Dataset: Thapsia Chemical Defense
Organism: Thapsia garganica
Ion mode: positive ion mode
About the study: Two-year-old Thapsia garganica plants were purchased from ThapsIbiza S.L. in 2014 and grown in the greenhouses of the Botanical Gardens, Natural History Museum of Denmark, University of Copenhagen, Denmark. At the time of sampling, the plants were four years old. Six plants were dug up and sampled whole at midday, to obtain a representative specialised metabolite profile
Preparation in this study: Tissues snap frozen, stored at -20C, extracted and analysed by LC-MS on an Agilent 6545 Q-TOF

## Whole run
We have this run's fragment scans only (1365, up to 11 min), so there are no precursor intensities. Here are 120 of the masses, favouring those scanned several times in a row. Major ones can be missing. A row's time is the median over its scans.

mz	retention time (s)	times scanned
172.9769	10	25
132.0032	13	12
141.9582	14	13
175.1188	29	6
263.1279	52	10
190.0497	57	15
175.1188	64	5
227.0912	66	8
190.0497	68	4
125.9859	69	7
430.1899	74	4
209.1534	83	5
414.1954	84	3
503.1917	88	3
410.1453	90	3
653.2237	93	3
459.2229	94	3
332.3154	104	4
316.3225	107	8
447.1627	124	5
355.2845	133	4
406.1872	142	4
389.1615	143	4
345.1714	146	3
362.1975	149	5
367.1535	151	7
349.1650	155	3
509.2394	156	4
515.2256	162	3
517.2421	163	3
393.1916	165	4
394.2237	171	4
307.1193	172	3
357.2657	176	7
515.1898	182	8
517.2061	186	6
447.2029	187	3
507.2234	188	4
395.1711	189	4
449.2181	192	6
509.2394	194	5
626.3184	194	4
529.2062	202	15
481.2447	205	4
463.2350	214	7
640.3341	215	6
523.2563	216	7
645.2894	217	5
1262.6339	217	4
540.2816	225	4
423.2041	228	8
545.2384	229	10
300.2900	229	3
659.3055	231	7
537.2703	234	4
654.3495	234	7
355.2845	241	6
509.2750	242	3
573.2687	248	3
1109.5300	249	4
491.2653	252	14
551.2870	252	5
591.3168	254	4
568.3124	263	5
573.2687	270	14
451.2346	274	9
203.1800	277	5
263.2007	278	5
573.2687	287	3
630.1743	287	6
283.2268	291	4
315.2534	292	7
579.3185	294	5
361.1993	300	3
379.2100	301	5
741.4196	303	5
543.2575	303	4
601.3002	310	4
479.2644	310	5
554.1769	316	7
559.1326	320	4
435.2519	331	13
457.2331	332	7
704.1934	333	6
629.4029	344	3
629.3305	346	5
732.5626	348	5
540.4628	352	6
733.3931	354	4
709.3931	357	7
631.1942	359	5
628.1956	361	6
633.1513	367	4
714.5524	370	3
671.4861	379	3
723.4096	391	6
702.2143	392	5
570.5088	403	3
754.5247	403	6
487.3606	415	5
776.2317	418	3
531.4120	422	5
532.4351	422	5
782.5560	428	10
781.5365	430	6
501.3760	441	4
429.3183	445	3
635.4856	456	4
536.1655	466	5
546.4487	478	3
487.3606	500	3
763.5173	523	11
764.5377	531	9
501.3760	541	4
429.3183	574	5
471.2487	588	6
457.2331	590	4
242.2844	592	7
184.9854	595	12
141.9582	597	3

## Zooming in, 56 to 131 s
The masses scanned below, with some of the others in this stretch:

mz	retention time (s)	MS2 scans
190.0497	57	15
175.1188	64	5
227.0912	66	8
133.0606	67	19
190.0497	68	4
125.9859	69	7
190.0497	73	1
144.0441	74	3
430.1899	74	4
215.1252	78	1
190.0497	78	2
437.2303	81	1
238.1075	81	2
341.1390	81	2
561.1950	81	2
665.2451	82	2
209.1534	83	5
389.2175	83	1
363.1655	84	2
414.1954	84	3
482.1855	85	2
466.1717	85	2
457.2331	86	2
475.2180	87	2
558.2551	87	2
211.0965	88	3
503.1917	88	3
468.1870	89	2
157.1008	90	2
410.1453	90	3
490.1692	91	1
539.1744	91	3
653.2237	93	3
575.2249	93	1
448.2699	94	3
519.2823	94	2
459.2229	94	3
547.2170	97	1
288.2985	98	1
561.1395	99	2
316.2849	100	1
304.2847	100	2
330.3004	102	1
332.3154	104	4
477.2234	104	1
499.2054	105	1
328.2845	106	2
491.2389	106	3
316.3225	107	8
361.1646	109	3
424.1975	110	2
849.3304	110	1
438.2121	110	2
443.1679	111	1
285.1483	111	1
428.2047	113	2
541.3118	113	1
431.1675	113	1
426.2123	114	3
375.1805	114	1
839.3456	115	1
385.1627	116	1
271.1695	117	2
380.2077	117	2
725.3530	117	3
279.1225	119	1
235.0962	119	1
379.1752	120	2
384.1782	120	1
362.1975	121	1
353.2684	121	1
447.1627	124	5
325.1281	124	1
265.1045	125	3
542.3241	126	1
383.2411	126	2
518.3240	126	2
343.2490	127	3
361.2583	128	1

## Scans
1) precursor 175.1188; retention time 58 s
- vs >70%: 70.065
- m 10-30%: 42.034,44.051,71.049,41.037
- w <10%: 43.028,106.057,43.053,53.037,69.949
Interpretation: C6H15N4O2+; most likely C6H14N4O2 as [M+H]+. No structure assigned. Confidence 0.95. Likely class: Carboxylic acids and derivatives.
Fragment ions:
- 71.049: C4H7O+
- 70.065: C4H8N+
- 43.053: C3H7+
- 42.034: C2H4N+
Chance of each structure for C6H14N4O2 [M+H]+:
- Arginine, NC(N)=NCCCC(N)C(=O)O: 39%
- not listed: 61%

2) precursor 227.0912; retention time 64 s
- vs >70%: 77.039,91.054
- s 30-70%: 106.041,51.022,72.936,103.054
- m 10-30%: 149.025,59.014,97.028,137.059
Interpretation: Composition C11H15O5+; not identified further. Confidence 0.91.
Fragment ions:
- 137.059: C8H9O2+ (loss of C3H6O3)
- 106.041: C7H6O+•
- 103.054: C8H7+
- 97.028: C5H5O2+
- 91.054: C7H7+
- 77.039: C6H5+
- 51.022: C4H3+

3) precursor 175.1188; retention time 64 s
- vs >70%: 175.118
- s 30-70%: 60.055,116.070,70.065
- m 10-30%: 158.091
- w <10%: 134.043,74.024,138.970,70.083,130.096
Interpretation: Tentative: Arginine (C6H14N4O2, [M+H]+), C(CCNC(=N)N)C(N)C(=O)O, or a close isomer.
Fragment ions:
- 175.118: precursor
- 158.091: C6H12N3O2+ (loss of NH3)
- 130.096: C5H12N3O+ (loss of CH3NO)
- 116.070: C5H10NO2+ (loss of CH5N3)
- 70.065: C4H8N+

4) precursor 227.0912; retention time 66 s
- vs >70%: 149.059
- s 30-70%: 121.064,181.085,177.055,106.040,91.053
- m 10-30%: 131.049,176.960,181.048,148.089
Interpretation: Composition C11H15O5+; not identified further. Confidence 1.00.
Fragment ions:
- 181.085: C10H13O3+ (loss of CH2O2)
- 177.055: C10H9O3+
- 149.059: C9H9O2+ (loss of C2H6O3)
- 148.089: C10H12O+•
- 131.049: C9H7O+
- 121.064: C8H9O+
- 106.040: C7H6O+•
Chance of each structure for C11H14O5 [M+H]+:
- Genipin, COC(=O)C1=COC(O)C2C(CO)=CCC12: 22%
- not listed: 78%

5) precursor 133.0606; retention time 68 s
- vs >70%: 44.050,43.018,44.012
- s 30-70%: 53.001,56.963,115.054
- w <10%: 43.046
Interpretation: C4H9N2O3+; most likely C4H8N2O3 as [M+H]+. No structure assigned. Confidence 0.96.
Fragment ions:
- 53.001: C3HO+
- 44.050: C2H6N+ (loss of C2H3NO3)
- 44.012: CH2NO+ (loss of C3H7NO2)
- 43.018: C2H3O+ (loss of C2H6N2O2)

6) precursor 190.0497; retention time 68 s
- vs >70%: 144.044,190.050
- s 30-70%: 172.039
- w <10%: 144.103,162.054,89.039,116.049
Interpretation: Composition C10H8NO3+; not identified further. Confidence 1.00.
Fragment ions:
- 190.050: precursor
- 172.039: C10H6NO2+ (loss of H2O)
- 144.044: C9H6NO+ (loss of CH2O2)

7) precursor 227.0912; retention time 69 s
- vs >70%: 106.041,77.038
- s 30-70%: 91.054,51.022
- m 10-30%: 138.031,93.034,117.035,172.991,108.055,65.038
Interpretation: Composition C11H15O5+; not identified further. Confidence 0.98.
Fragment ions:
- 138.031: C7H6O3+•
- 106.041: C7H6O+•
- 93.034: C6H5O+
- 91.054: C7H7+
- 77.038: C6H5+
- 65.038: C5H5+
- 51.022: C4H3+

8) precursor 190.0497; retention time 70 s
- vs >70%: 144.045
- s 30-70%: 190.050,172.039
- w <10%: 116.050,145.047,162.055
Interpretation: Composition C10H8NO3+; not identified further. Confidence 1.00.
Fragment ions:
- 190.050: precursor
- 172.039: C10H6NO2+ (loss of H2O)
- 144.045: C9H6NO+ (loss of CH2O2)

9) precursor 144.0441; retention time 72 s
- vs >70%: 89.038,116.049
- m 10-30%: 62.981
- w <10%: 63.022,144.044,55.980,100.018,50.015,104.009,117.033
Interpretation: Composition C9H6NO+; not identified further. May be an in-source fragment. Confidence 1.00.
Fragment ions:
- 144.044: precursor
- 116.049: C8H6N+ (loss of CO)
- 89.038: C7H5+ (loss of C2HNO)
- 63.022: C5H3+ (loss of C4H3NO)

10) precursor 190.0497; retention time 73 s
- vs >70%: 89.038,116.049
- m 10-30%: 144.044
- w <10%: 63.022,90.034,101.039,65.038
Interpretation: Kynurenic acid, C10H7NO3, [M+H]+, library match (level 2). SMILES O=C(O)c1cc(O)c2ccccc2n1. Compound class: Organoheterocyclic compounds > Quinolines and derivatives.
Fragment ions:
- 144.044: C9H6NO+ (loss of CH2O2)
- 116.049: C8H6N+ (loss of C2H2O3)
- 101.039: C8H5+ (loss of C2H3NO3)
- 90.034: C6H4N+
- 89.038: C7H5+
- 65.038: C5H5+
- 63.022: C5H3+

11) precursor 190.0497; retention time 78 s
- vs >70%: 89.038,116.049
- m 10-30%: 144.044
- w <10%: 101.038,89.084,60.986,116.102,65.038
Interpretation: Kynurenic acid, C10H7NO3, [M+H]+, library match (level 2). SMILES O=C(O)c1cc(O)c2ccccc2n1.
Fragment ions:
- 144.044: C9H6NO+ (loss of CH2O2)
- 116.049: C8H6N+ (loss of C2H2O3)
- 101.038: C8H5+ (loss of C2H3NO3)
- 89.038: C7H5+
- 65.038: C5H5+

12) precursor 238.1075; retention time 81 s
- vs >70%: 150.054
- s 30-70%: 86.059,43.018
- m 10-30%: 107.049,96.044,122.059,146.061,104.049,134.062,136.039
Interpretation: C12H16NO4+; most likely C12H15NO4 as [M+H]+. No structure assigned. Confidence 0.78.
Fragment ions:
- 150.054: C8H8NO2+ (loss of C4H8O2)
- 136.039: C7H6NO2+
- 122.059: C7H8NO+
- 107.049: C7H7O+
- 104.049: C7H6N+
- 96.044: C5H6NO+
- 86.059: C4H8NO+
- 43.018: C2H3O+

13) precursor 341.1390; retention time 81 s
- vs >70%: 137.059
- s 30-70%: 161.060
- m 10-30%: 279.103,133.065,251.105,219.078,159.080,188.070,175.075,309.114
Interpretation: Composition C20H21O5+; not identified further. May be an in-source fragment. Confidence 1.00.
Fragment ions:
- 175.075: C11H11O2+
- 161.060: C10H9O2+
- 159.080: C11H11O+
- 137.059: C8H9O2+
- 133.065: C9H9O+

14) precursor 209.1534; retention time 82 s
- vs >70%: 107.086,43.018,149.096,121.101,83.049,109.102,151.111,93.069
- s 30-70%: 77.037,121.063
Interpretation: Composition C13H21O2+; not identified further. Confidence 1.00.
Fragment ions:
- 151.111: C10H15O+ (loss of C3H6O)
- 149.096: C10H13O+ (loss of C3H8O)
- 121.101: C9H13+ (loss of C4H8O2)
- 107.086: C8H11+
- 93.069: C7H9+
- 83.049: C5H7O+
- 43.018: C2H3O+
Chance of each structure for C13H20O2 [M+H]+:
- CC(=O)C=CC12OC1(C)CCCC2(C)C: 5%
- 2,5,5,8a-tetramethyl-7,8-dihydro-6H-chromen-3-one, CC1OC2(C)CCCC(C)(C)C2=CC1=O: 5%
- CC1=CC(=O)CC(C)(C)C1C=CC(C)O: 3%
- not listed: 87%

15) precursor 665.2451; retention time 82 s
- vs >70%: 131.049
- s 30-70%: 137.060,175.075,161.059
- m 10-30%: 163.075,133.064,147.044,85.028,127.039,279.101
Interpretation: Composition C32H41O15+; not identified further. Confidence 0.91.
Fragment ions:
- 279.101: C18H15O3+
- 175.075: C11H11O2+
- 163.075: C10H11O2+
- 161.059: C10H9O2+
- 147.044: C9H7O2+
- 137.060: C8H9O2+
- 133.064: C9H9O+
- 131.049: C9H7O+
- 127.039: C6H7O3+
- 85.028: C4H5O2+

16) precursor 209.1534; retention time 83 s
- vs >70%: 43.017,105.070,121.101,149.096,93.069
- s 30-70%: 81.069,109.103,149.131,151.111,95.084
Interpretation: Composition C13H21O2+; not identified further. Confidence 1.00.
Fragment ions:
- 151.111: C10H15O+ (loss of C3H6O)
- 149.096: C10H13O+ (loss of C3H8O)
- 121.101: C9H13+ (loss of C4H8O2)
- 105.070: C8H9+
- 93.069: C7H9+
- 43.017: C2H3O+

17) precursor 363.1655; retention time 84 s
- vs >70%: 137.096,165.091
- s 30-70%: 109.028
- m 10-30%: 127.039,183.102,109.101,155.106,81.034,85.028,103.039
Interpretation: C16H27O9+; most likely C16H26O9 as [M+H]+. No structure assigned. Confidence 0.96.
Fragment ions:
- 183.102: C10H15O3+
- 165.091: C10H13O2+
- 155.106: C9H15O2+
- 137.096: C9H13O+
- 127.039: C6H7O3+
- 109.101: C8H13+
- 109.028: C6H5O2+
- 103.039: C4H7O3+
- 85.028: C4H5O2+
- 81.034: C5H5O+

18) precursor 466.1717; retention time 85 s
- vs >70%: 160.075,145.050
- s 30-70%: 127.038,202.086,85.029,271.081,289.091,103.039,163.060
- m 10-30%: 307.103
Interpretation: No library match. No confident formula. Fragments with one fitting formula: 103.039 C4H7O3+, 85.029 C4H5O2+.

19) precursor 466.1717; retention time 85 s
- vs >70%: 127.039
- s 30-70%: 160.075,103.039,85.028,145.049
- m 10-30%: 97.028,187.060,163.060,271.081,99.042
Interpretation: Best ion formula, uncertain: C22H28NO10+. Confidence 0.60.
Fragment ions:
- 271.081: C12H15O7+
- 187.060: C8H11O5+
- 163.060: C6H11O5+
- 160.075: C10H10NO+
- 145.049: C6H9O4+
- 127.039: C6H7O3+
- 103.039: C4H7O3+
- 97.028: C5H5O2+
- 85.028: C4H5O2+

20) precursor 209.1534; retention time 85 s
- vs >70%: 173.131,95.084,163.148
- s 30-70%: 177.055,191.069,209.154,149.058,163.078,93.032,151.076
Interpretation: Composition C13H21O2+; not identified further.

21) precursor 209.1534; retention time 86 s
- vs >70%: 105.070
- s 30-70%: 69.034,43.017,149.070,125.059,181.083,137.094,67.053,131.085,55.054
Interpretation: Composition C13H21O2+; not identified further.

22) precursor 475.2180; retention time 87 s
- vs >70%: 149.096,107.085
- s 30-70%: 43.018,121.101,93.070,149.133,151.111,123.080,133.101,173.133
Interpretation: Composition C22H35O11+; not identified further. Confidence 0.94.
Fragment ions:
- 173.133: C13H17+
- 151.111: C10H15O+
- 149.133: C11H17+
- 149.096: C10H13O+
- 133.101: C10H13+
- 123.080: C8H11O+
- 121.101: C9H13+
- 107.085: C8H11+
- 93.070: C7H9+
- 43.018: C2H3O+

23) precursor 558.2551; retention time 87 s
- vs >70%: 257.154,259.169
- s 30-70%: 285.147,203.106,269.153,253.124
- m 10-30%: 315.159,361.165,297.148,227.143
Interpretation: C26H40NO12+; most likely C26H36O12 as [M+NH4]+. No structure assigned. Confidence 0.94.
Fragment ions:
- 361.165: C20H25O6+
- 315.159: C19H23O4+
- 297.148: C19H21O3+
- 285.147: C18H21O3+
- 269.153: C18H21O2+
- 259.169: C17H23O2+
- 257.154: C17H21O2+
- 227.143: C16H19O+
- 203.106: C13H15O2+

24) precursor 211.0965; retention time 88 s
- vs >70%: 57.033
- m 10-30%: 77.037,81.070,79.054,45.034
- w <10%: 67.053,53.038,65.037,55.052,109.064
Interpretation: Composition C11H15O4+; not identified further. Confidence 0.98.
Fragment ions:
- 109.064: C7H9O+
- 81.070: C6H9+
- 79.054: C6H7+
- 77.037: C6H5+
- 67.053: C5H7+
- 57.033: C3H5O+
- 53.038: C4H5+
- 45.034: C2H5O+

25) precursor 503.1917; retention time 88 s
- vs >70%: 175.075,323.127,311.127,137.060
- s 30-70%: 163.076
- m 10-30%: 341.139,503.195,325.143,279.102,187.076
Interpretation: Composition C26H31O10+; not identified further. Confidence 1.00.
Fragment ions:
- 503.195: precursor
- 325.143: C20H21O4+
- 323.127: C20H19O4+
- 311.127: C19H19O4+
- 187.076: C12H11O2+
- 175.075: C11H11O2+
- 163.076: C10H11O2+
- 137.060: C8H9O2+

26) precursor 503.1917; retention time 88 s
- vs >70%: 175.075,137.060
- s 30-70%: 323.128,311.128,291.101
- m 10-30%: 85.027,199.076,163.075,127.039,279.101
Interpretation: Composition C26H31O10+; not identified further. Confidence 1.00.
Fragment ions:
- 323.128: C20H19O4+
- 311.128: C19H19O4+
- 291.101: C19H15O3+
- 279.101: C18H15O3+
- 175.075: C11H11O2+
- 163.075: C10H11O2+
- 137.060: C8H9O2+
- 127.039: C6H7O3+
- 85.027: C4H5O2+

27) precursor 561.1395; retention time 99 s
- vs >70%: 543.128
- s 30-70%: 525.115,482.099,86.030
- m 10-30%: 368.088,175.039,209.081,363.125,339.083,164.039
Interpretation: Best ion formula, uncertain: C30H25O11+. Confidence 0.82.
Fragment ions:
- 543.128: C30H23O10+ (loss of H2O)
- 525.115: C30H21O9+ (loss of 2 H2O)
- 482.099: C28H18O8+•
- 368.088: C20H16O7+•
- 209.081: C11H13O4+
- 175.039: C10H7O3+

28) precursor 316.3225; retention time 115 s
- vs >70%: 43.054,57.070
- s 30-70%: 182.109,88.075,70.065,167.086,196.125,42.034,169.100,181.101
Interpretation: C19H42NO2+; most likely C19H41NO2 as [M+H]+. No structure assigned. This scan alone may not settle the call. Confidence 0.72.
Fragment ions:
- 88.075: C4H10NO+
- 70.065: C4H8N+
- 57.070: C4H9+
- 43.054: C3H7+
- 42.034: C2H4N+
Chance of each structure:
- 2-[2-hydroxyethyl(pentadecyl)amino]ethanol, CCCCCCCCCCCCCCCN(CCO)CCO as [M+H]+: 24%
- FA 19:0, CCCCCCCCCCCCCCCCCCC(=O)O as [M+NH4]+: 8%
- Methyl stearate, CCCCCCCCCCCCCCCCCC(=O)OC as [M+NH4]+: 7%
- not listed: 61%

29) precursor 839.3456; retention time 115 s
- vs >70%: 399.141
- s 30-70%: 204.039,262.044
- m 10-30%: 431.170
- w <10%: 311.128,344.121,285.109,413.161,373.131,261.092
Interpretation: Best ion formula, uncertain: C42H56NaO16+. Confidence 0.78.
Fragment ions:
- 431.170: C23H27O8+
- 413.161: C14H30NaO12+
- 311.128: C19H19O4+
- 285.109: C15H18NaO4+
- 262.044: C11H11NaO6+•
- 204.039: C9H9NaO4+•

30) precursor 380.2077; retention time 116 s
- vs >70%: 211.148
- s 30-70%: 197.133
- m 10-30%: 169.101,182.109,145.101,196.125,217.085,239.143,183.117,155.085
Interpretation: Best ion formula, uncertain: C20H30NO6+. Confidence 0.56.
Fragment ions:
- 239.143: C17H19O+
- 217.085: C13H13O3+
- 211.148: C16H19+
- 197.133: C15H17+
- 196.125: C15H16+•
- 183.117: C14H15+
- 182.109: C14H14+•
- 169.101: C13H13+
- 155.085: C12H11+
- 145.101: C11H13+

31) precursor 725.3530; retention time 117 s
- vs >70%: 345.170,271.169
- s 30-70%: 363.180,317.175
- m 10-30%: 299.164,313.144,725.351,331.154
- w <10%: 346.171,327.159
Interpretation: Best ion formula, uncertain: C40H53O12+. Confidence 0.65.
Fragment ions:
- 725.351: precursor
- 363.180: C20H27O6+
- 345.170: C20H25O5+
- 331.154: C19H23O5+
- 327.159: C20H23O4+
- 317.175: C19H25O4+
- 299.164: C19H23O3+
- 271.169: C18H23O2+

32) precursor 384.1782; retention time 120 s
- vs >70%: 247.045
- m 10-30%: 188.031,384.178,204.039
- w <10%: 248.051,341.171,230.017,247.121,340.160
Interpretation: C20H27NNaO5+; most likely C20H27NO5 as [M+Na]+. No structure assigned. Confidence 0.73.
Fragment ions:
- 384.178: precursor
- 341.171: C19H26NaO4+ (loss of HNCO)
- 248.051: C10H11NNaO5+
- 247.045: C10H10NNaO5+•
- 204.039: C9H9NaO4+•
- 188.031: C8H7NNaO3+

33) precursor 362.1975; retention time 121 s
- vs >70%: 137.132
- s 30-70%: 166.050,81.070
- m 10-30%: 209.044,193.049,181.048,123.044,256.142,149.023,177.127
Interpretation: Elutes with scan 32, and the two masses fit one molecule, C20H27NO5, as [M+Na]+ there and [M+H]+ here. The ion is then C20H28NO5+.
Fragment ions:
- 209.044: C10H9O5+
- 193.049: C10H9O4+
- 177.127: C12H17O+
- 166.050: C8H8NO3+
- 149.023: C8H5O3+
- 137.132: C10H17+
- 123.044: C7H7O2+
- 81.070: C6H9+

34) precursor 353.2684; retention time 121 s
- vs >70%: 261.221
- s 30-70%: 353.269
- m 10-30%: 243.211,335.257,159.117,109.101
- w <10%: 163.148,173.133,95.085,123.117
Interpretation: Tentatively the lipid MG 18:3 (C21H36O4, [M+H]+). Confidence 0.51.
Fragment ions:
- 353.269: precursor
- 335.257: C21H35O3+ (loss of H2O)
- 261.221: C18H29O+ (loss of C3H8O3)
- 243.211: C18H27+
- 173.133: C13H17+
- 163.148: C12H19+
- 159.117: C12H15+
- 123.117: C9H15+
- 109.101: C8H13+
- 95.085: C7H11+

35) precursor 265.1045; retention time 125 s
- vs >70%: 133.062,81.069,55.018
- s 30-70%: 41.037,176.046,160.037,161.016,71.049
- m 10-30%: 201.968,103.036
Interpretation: Best ion formula, uncertain: C12H18NaO5+. This scan alone may not settle the call.

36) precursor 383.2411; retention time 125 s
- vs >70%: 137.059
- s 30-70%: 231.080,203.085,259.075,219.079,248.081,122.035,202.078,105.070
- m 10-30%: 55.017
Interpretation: Composition C19H36NaO6+; not identified further. Another ion of the same compound would help confirm this.

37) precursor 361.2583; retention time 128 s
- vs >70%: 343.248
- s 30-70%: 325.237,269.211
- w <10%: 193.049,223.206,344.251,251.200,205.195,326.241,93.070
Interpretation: Tentatively the lipid MG 16:1;O2 (C19H36O6, [M+H]+). Confidence 0.61.
Fragment ions:
- 343.248: C19H35O5+ (loss of H2O)
- 325.237: C19H33O4+ (loss of 2 H2O)
- 269.211: C16H29O3+ (loss of C3H8O3)
- 251.200: C16H27O2+
- 223.206: C15H27O+

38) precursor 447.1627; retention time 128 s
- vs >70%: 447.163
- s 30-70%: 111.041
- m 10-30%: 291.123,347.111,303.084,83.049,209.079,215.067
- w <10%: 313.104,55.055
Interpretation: C21H28NaO9+; most likely C21H28O9 as [M+Na]+. No structure assigned. Confidence 0.88.
Fragment ions:
- 447.163: precursor
- 313.104: C16H18NaO5+
- 303.084: C14H16NaO6+
- 291.123: C16H19O5+
- 215.067: C11H12NaO3+
- 209.079: C11H13O4+
- 111.041: C4H8NaO2+
- 83.049: C5H7O+
- 55.055: C4H7+
Chance of each structure for C21H28O9 [M+Na]+:
- CC=C(C)C(=O)OC(c1cc(OC)c2c(c1)OCO2)C(C)OC(=O)C(C)(O)C(C)O (in silico): 16%
- not listed: 84%

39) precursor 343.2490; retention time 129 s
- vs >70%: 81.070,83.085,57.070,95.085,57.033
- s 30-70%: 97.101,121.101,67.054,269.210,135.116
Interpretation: C19H35O5+; most likely C19H34O5 as [M+H]+. No structure assigned. Confidence 0.80.
Fragment ions:
- 269.210: C16H29O3+ (loss of C3H6O2)
- 135.116: C10H15+
- 121.101: C9H13+
- 97.101: C7H13+
- 95.085: C7H11+
- 83.085: C6H11+
- 81.070: C6H9+
- 67.054: C5H7+
- 57.070: C4H9+
- 57.033: C3H5O+

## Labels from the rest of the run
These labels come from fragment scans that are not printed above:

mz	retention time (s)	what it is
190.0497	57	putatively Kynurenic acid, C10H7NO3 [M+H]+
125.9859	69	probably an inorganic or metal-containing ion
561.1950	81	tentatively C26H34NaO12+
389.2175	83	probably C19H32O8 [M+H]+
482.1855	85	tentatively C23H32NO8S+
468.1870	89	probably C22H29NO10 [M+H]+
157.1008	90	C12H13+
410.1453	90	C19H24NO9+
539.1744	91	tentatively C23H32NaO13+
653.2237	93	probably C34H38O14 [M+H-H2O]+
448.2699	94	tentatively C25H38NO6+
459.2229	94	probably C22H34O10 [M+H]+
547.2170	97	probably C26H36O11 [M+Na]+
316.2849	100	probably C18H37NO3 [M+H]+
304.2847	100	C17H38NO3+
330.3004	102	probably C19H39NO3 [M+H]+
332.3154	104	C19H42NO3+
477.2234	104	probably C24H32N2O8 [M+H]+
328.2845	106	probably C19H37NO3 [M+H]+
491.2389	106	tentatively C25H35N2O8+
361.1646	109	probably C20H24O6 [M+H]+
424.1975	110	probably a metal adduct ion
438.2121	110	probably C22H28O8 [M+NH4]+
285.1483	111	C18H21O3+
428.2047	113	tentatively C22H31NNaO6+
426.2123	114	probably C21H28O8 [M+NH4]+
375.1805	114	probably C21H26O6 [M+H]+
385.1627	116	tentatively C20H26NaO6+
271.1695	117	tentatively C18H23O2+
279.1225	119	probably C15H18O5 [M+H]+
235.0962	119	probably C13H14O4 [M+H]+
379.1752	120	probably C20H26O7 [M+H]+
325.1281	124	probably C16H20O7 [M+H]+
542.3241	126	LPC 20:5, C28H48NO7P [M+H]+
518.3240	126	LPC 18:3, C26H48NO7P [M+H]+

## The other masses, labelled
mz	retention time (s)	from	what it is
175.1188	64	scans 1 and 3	tentatively Arginine or an isomer, C6H14N4O2 [M+H]+
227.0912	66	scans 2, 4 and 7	C11H15O5+
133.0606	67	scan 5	probably C4H8N2O3 [M+H]+
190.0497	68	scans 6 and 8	C10H8NO3+
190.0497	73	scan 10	putatively Kynurenic acid, C10H7NO3 [M+H]+
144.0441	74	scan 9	C9H6NO+
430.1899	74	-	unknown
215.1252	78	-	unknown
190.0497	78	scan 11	putatively Kynurenic acid, C10H7NO3 [M+H]+
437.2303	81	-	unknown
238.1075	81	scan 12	probably C12H15NO4 [M+H]+
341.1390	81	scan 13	C20H21O5+
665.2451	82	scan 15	C32H41O15+
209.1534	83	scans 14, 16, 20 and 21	C13H21O2+
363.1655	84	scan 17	probably C16H26O9 [M+H]+
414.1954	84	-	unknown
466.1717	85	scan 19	tentatively C22H28NO10+
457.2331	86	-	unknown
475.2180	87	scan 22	C22H35O11+
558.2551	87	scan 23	probably C26H36O12 [M+NH4]+
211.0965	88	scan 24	C11H15O4+
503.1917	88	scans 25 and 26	C26H31O10+
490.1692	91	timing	probably [M+Na]+ of the molecule that gives 468.1870 (C22H29NO10)
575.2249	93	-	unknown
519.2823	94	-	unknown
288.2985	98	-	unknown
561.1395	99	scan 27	tentatively C30H25O11+
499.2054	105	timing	probably [M+Na]+ of the molecule that gives 477.2234 (C24H32N2O8)
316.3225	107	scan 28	probably C19H41NO2 [M+H]+
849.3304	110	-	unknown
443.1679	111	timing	probably [M+Na]+ of the molecule that gives 438.2121 (C22H28O8)
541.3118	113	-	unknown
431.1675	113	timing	probably [M+Na]+ of the molecule that gives 426.2123 (C21H28O8)
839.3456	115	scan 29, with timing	probably [2M+Na]+ of the molecule that gives 426.2123 (C21H28O8)
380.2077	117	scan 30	tentatively C20H30NO6+
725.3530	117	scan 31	tentatively C40H53O12+
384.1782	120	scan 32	probably C20H27NO5 [M+Na]+
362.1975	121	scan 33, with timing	probably [M+H]+ of the molecule that gives 384.1782 (C20H27NO5)
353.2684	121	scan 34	tentatively MG 18:3, C21H36O4 [M+H]+
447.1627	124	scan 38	probably C21H28O9 [M+Na]+
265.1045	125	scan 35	tentatively C12H18NaO5+
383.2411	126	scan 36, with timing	probably [M+Na]+ of the molecule that gives 361.2583 (tentatively MG 16:1;O2)
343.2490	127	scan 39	probably C19H34O5 [M+H]+
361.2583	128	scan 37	tentatively MG 16:1;O2, C19H36O6 [M+H]+

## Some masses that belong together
- At 89 s, 2 masses probably come from one molecule, C22H29NO10: 468.1870 [M+H]+ and 490.1692 [M+Na]+.
- At 104 s, 2 masses probably come from one molecule, C24H32N2O8: 477.2234 [M+H]+ and 499.2054 [M+Na]+.
- At 110 s, 2 masses probably come from one molecule, C22H28O8: 438.2121 [M+NH4]+ and 443.1679 [M+Na]+.
- At 114 s, 3 masses probably come from one molecule, C21H28O8: 426.2123 [M+NH4]+, 431.1675 [M+Na]+ and 839.3456 [2M+Na]+.
- At 120 s, 2 masses probably come from one molecule, C20H27NO5: 384.1782 [M+Na]+ and 362.1975 [M+H]+.
- At 128 s, 2 masses probably come from one molecule, tentatively MG 16:1;O2 (C19H36O6): 361.2583 [M+H]+ and 383.2411 [M+Na]+.